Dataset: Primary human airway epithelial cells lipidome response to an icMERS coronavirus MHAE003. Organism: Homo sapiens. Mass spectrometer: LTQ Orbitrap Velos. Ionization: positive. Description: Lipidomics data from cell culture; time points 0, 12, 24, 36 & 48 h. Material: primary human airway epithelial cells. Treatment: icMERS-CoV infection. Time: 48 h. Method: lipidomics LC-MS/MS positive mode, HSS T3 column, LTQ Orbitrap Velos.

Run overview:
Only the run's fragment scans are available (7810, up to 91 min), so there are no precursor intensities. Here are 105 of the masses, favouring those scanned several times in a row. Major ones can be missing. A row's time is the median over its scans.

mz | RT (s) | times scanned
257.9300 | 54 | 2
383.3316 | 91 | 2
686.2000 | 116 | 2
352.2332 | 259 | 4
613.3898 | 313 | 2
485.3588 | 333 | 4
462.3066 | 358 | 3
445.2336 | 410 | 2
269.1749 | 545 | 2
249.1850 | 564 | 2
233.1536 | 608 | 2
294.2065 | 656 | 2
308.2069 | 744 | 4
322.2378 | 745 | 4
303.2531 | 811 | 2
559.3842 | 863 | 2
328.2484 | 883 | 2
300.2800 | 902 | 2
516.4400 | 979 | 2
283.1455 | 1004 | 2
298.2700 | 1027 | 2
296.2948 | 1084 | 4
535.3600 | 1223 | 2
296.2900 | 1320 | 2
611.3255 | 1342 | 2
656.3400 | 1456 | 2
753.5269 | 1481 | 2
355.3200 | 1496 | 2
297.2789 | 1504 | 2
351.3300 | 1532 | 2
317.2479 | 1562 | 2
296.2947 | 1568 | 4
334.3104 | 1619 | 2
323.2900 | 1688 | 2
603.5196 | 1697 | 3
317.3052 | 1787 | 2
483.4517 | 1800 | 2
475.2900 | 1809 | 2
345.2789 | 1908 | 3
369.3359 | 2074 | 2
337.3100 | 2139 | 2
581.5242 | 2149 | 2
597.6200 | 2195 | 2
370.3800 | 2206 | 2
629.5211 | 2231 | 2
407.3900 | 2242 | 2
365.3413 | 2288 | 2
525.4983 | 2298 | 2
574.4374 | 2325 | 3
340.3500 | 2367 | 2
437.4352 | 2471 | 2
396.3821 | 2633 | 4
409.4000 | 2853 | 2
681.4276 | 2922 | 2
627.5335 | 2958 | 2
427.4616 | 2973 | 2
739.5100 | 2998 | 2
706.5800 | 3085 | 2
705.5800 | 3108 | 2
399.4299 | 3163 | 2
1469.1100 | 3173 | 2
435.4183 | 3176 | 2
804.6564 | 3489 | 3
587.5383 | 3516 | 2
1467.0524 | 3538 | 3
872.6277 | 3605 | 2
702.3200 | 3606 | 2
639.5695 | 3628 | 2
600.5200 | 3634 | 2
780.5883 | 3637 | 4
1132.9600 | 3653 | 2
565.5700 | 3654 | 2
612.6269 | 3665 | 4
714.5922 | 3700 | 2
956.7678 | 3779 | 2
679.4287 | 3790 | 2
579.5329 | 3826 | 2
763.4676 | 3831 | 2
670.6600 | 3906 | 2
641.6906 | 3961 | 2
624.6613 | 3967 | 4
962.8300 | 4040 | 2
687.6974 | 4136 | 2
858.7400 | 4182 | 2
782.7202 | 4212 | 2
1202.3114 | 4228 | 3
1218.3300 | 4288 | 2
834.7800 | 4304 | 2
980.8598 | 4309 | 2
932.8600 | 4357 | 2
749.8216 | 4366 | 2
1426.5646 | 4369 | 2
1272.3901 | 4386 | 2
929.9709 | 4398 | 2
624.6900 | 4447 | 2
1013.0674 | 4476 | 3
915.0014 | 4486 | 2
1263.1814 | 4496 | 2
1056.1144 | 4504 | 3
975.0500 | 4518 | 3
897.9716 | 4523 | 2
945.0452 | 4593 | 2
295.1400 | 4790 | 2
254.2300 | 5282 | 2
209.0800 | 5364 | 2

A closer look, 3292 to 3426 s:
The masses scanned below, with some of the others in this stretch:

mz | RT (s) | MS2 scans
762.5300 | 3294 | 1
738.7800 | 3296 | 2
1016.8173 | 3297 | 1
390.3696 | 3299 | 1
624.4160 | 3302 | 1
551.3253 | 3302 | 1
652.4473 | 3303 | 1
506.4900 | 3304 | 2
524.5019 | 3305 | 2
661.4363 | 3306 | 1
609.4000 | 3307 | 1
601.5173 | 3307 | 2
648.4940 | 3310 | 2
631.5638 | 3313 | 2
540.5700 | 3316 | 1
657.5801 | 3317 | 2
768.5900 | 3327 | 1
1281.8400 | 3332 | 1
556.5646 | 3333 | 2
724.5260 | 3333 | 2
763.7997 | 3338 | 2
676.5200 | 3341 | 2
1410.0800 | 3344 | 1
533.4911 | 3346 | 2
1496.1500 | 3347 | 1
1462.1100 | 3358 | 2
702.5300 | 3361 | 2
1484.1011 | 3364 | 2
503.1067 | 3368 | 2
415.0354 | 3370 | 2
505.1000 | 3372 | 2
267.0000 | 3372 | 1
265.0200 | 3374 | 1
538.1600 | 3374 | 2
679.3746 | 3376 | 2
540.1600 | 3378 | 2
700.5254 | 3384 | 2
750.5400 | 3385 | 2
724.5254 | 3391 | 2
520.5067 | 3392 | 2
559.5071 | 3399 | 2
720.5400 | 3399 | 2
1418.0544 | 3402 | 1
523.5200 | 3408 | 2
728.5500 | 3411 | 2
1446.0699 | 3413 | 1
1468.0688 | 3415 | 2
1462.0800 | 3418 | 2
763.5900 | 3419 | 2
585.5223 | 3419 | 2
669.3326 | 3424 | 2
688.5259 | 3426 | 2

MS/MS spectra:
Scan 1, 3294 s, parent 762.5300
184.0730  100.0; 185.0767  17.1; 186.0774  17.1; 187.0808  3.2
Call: Likely formula C40H76NO10P ([M+H]+, ion C40H77NO10P+).
Peak assignments: 184.0730 C5H15NO4P+

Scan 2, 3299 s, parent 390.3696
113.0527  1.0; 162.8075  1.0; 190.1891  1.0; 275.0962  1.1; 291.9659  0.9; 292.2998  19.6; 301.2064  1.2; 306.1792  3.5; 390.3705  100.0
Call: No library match. Ranked ion formulas (unconfirmed): C26H48NO+, score 0.11.

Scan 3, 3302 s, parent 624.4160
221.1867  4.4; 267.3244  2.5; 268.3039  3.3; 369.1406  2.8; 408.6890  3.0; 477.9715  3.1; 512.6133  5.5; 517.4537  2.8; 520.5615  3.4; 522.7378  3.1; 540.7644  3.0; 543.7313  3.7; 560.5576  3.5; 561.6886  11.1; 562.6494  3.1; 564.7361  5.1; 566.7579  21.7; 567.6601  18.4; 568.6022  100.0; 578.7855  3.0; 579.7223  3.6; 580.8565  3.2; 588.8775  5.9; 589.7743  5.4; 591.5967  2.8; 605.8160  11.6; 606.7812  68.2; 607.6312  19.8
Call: Best ion formula, uncertain: C38H59NO4P+. This ion alone may not settle the call.

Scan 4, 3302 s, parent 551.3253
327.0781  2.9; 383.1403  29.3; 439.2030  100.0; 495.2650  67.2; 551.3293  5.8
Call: [M+H]+ of C34H47O4P; a weak lead is bis(2,4-ditert-butylphenyl) phenyl phosphate, CC(C)(C)c1ccc(OP(=O)(Oc2ccccc2)Oc2ccc(C(C)(C)C)cc2C(C)(C)C)c(C(C)(C)C)c1 or something close to it. Class: Organic phosphoric acids and derivatives.
Peak assignments: 383.1403 C22H24O4P+ (loss of C12H24); 439.2030 C26H32O4P+ (loss of C8H16); 495.2650 C30H40O4P+ (loss of C4H8); 551.3293 C34H48O4P+ precursor
Candidates for C34H47O4P [M+H]+, with the chance of each: bis(2,4-ditert-butylphenyl) phenyl phosphate, CC(C)(C)c1ccc(OP(=O)(Oc2ccccc2)Oc2ccc(C(C)(C)C)cc2C(C)(C)C)c(C(C)(C)C)c1 34%; not listed 66%

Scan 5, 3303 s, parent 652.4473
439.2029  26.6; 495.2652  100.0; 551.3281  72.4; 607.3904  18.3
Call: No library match. Ranked ion formulas (unconfirmed): C40H63NO4P+, score 0.08. Mass differences fit C2H7N to 607.3904.

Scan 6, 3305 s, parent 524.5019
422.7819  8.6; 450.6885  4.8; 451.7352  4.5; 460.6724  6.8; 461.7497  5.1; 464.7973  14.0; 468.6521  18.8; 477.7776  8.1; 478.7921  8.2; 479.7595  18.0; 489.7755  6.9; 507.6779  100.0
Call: Best ion formula, uncertain: C33H66NO3+. A better scan would help confirm this.

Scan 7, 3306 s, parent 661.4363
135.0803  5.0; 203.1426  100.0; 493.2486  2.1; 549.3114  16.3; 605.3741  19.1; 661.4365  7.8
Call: Best ion formula, uncertain: C42H62O4P+.
Peak assignments: 135.0803 C9H11O+; 203.1426 C14H19O+; 549.3114 C34H46O4P+ (loss of C8H16); 605.3741 C38H54O4P+ (loss of C4H8); 661.4365 C42H62O4P+ precursor
Candidates for C42H61O4P [M+H]+, with the chance of each: Cc1cc(CCCOp2oc3c(C(C)(C)C)cc(C(C)(C)C)cc3c3cc(C(C)(C)C)cc(C(C)(C)C)c3o2)cc(C(C)(C)C)c1O 43%; not listed 57%

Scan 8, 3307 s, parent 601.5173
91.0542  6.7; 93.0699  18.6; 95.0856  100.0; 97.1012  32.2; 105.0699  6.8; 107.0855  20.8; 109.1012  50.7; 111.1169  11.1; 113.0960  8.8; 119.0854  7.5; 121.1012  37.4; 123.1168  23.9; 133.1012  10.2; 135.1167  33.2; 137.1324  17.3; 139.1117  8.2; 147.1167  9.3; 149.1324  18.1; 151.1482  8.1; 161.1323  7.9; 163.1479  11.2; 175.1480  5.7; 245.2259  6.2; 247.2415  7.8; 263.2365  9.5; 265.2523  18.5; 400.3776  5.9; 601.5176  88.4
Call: Likely formula C39H70O5 ([M+H-H2O]+, ion C39H69O4+).
Peak assignments: 91.0542 C7H7+; 93.0699 C7H9+; 95.0856 C7H11+; 97.1012 C7H13+; 105.0699 C8H9+; 107.0855 C8H11+; 109.1012 C8H13+; 111.1169 C8H15+; 113.0960 C7H13O+; 119.0854 C9H11+; 121.1012 C9H13+; 123.1168 C9H15+; 133.1012 C10H13+; 135.1167 C10H15+; 137.1324 C10H17+; 139.1117 C9H15O+; 147.1167 C11H15+; 149.1324 C11H17+; 151.1482 C11H19+; 161.1323 C12H17+; 163.1479 C12H19+; 175.1480 C13H19+; 245.2259 C18H29+; 247.2415 C18H31+; 263.2365 C18H31O+; 265.2523 C18H33O+; 601.5176 C39H69O4+ precursor

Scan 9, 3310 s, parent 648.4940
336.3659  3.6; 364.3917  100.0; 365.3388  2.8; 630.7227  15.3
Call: A weak lead: PE O-30:1, C35H70NO7P, [M+H]+. A better scan would help confirm this.
Peak assignments: 364.3917 C25H50N+

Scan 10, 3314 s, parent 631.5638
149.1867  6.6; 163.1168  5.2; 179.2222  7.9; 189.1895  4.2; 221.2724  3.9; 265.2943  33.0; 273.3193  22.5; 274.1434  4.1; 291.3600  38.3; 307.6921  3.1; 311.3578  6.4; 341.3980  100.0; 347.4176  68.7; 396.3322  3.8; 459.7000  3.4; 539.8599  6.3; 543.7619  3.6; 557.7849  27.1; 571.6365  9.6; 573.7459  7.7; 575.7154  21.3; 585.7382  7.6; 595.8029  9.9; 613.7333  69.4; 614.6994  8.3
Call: Composition C41H75O4+; not identified further. A better scan would help confirm this.

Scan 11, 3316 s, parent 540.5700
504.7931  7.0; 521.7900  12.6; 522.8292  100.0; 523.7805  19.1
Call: Best ion formula, uncertain: C35H74NO2+.

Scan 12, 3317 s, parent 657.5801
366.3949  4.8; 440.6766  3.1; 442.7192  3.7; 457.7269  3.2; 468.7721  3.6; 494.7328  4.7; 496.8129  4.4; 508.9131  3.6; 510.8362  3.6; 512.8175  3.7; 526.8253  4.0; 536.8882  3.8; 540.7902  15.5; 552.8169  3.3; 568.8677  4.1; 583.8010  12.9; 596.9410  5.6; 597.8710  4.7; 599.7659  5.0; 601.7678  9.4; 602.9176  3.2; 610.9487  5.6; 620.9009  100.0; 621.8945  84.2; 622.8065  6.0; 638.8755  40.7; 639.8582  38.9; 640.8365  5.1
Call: Best ion formula, uncertain: C43H77O4+. A better scan would help confirm this. Some main peaks are unassigned, so the spectrum may be mixed.

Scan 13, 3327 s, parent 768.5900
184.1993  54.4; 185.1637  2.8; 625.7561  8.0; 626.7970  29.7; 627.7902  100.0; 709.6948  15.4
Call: Best ion formula, uncertain: C44H83NO7P+. A better scan would help confirm this. Some main peaks are unassigned, so the spectrum may be mixed.

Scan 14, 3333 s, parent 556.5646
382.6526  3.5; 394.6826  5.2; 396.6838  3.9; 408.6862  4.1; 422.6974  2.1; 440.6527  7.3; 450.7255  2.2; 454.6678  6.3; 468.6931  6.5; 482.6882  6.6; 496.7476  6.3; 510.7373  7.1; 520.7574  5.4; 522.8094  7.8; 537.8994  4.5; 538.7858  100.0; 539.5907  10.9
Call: Best ion formula, uncertain: C35H74NO3+. A better scan would help confirm this. Some main peaks are unassigned, so the spectrum may be mixed.

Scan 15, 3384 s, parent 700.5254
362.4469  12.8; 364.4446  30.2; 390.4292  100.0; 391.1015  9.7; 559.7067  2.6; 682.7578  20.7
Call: Best ion formula, uncertain: C39H75NO7P+. A better scan would help confirm this.

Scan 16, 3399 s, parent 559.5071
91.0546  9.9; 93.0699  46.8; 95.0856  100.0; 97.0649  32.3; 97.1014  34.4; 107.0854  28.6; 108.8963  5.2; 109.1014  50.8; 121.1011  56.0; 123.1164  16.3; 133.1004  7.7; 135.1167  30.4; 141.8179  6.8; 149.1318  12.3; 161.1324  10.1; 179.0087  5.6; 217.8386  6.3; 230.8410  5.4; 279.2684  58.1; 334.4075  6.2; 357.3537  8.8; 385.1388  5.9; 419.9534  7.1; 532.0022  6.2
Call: Best ion formula, uncertain: C37H67O3+.
Peak assignments: 91.0546 C7H7+; 93.0699 C7H9+; 95.0856 C7H11+; 97.0649 C6H9O+; 97.1014 C7H13+; 107.0854 C8H11+; 109.1014 C8H13+; 121.1011 C9H13+; 123.1164 C9H15+; 133.1004 C10H13+; 135.1167 C10H15+; 149.1318 C11H17+; 161.1324 C12H17+; 279.2684 C19H35O+; 357.3537 C26H45+

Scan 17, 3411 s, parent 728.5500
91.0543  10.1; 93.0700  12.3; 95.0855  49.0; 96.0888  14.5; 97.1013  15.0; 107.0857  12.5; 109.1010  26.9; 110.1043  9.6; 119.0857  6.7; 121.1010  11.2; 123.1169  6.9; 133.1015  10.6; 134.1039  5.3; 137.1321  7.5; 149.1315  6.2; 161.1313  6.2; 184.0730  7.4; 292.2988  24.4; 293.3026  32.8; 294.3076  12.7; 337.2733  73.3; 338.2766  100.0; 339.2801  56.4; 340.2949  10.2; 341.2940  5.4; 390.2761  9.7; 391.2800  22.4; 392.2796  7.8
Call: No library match. No formula scored well. Small ions: 137.1321 C10H17+, 133.1015 C10H13+, 123.1169 C9H15+, 121.1010 C9H13+, 119.0857 C9H11+, 109.1010 C8H13+, 107.0857 C8H11+, 97.1013 C7H13+, 95.0855 C7H11+, 93.0700 C7H9+, 91.0543 C7H7+.

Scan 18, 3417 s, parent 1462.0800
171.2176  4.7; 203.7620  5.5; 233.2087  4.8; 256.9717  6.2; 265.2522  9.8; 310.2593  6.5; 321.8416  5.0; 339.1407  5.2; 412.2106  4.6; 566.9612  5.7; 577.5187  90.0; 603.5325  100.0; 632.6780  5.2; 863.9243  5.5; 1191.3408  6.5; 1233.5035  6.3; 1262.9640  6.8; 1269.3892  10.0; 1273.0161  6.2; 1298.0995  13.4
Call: Best ion formula, uncertain: C78H156N2NaO16P2+. This ion alone may not settle the call. Some main peaks are unassigned, so the spectrum may be mixed.

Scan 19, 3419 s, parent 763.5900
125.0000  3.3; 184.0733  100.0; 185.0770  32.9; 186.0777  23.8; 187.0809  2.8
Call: Best ion formula, uncertain: C41H84N2O8P+.
Peak assignments: 184.0733 C5H15NO4P+

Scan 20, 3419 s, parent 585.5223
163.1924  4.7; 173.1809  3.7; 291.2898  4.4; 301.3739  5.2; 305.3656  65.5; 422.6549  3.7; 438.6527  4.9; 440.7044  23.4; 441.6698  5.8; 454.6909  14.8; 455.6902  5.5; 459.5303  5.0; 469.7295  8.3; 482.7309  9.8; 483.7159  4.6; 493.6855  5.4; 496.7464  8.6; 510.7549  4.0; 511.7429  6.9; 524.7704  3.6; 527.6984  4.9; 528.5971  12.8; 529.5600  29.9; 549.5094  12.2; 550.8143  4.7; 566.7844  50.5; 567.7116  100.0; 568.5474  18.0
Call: Best ion formula, uncertain: C39H69O3+. This ion alone may not settle the call. Some main peaks are unassigned, so the spectrum may be mixed.

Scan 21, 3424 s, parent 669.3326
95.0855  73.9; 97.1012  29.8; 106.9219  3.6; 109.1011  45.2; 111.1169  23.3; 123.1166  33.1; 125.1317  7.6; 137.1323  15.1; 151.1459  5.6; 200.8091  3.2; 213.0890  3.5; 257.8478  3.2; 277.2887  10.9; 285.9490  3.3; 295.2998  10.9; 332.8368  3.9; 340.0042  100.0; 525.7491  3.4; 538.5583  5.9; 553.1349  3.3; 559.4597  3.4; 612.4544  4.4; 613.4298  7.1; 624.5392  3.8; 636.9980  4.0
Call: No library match. No formula scored well. Small ions: 137.1323 C10H17+, 125.1317 C9H17+, 123.1166 C9H15+, 111.1169 C8H15+, 109.1011 C8H13+, 97.1012 C7H13+, 95.0855 C7H11+.

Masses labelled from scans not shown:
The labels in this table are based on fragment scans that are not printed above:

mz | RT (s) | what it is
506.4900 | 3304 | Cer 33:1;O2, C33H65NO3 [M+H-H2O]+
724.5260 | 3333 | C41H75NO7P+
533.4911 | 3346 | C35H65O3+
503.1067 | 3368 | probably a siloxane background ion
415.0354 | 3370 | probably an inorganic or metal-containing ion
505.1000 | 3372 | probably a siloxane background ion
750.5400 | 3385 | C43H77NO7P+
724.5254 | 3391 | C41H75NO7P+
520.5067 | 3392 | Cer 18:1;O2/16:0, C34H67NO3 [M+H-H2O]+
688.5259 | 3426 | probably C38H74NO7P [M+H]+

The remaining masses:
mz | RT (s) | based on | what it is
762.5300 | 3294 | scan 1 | probably C40H76NO10P [M+H]+
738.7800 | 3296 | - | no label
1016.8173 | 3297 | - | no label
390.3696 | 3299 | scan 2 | no label
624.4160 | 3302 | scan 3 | tentatively C38H59NO4P+
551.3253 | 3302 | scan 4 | tentatively bis(2,4-ditert-butylphenyl) phenyl phosphate or an isomer, C34H47O4P [M+H]+, usually a lab contaminant
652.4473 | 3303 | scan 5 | no label
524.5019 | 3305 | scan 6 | tentatively C33H66NO3+
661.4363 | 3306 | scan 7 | tentatively C42H62O4P+
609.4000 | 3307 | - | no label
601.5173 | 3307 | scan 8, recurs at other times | probably C39H70O5 [M+H-H2O]+ (perhaps background, or a peak's tail)
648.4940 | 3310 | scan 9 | tentatively PE O-30:1, C35H70NO7P [M+H]+
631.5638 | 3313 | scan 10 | probably C41H75O4+
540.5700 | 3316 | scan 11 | tentatively C35H74NO2+
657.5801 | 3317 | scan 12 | tentatively C43H77O4+ (the spectrum may be mixed)
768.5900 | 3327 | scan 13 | tentatively C44H83NO7P+ (the spectrum may be mixed)
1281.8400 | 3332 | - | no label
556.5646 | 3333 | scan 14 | tentatively C35H74NO3+ (the spectrum may be mixed)
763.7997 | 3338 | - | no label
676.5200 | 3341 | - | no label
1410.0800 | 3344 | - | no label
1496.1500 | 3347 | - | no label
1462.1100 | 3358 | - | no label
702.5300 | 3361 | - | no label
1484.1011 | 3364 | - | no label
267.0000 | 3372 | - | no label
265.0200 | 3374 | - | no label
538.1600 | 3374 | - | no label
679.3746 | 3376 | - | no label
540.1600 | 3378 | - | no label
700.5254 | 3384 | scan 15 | tentatively C39H75NO7P+
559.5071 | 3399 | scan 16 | tentatively C37H67O3+
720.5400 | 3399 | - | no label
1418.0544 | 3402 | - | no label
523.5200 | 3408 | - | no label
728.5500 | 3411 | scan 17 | no label
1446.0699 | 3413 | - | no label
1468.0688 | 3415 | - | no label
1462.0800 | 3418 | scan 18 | tentatively C78H156N2NaO16P2+ (the spectrum may be mixed)
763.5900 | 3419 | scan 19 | tentatively C41H84N2O8P+
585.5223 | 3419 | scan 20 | tentatively C39H69O3+ (the spectrum may be mixed)
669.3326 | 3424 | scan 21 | no label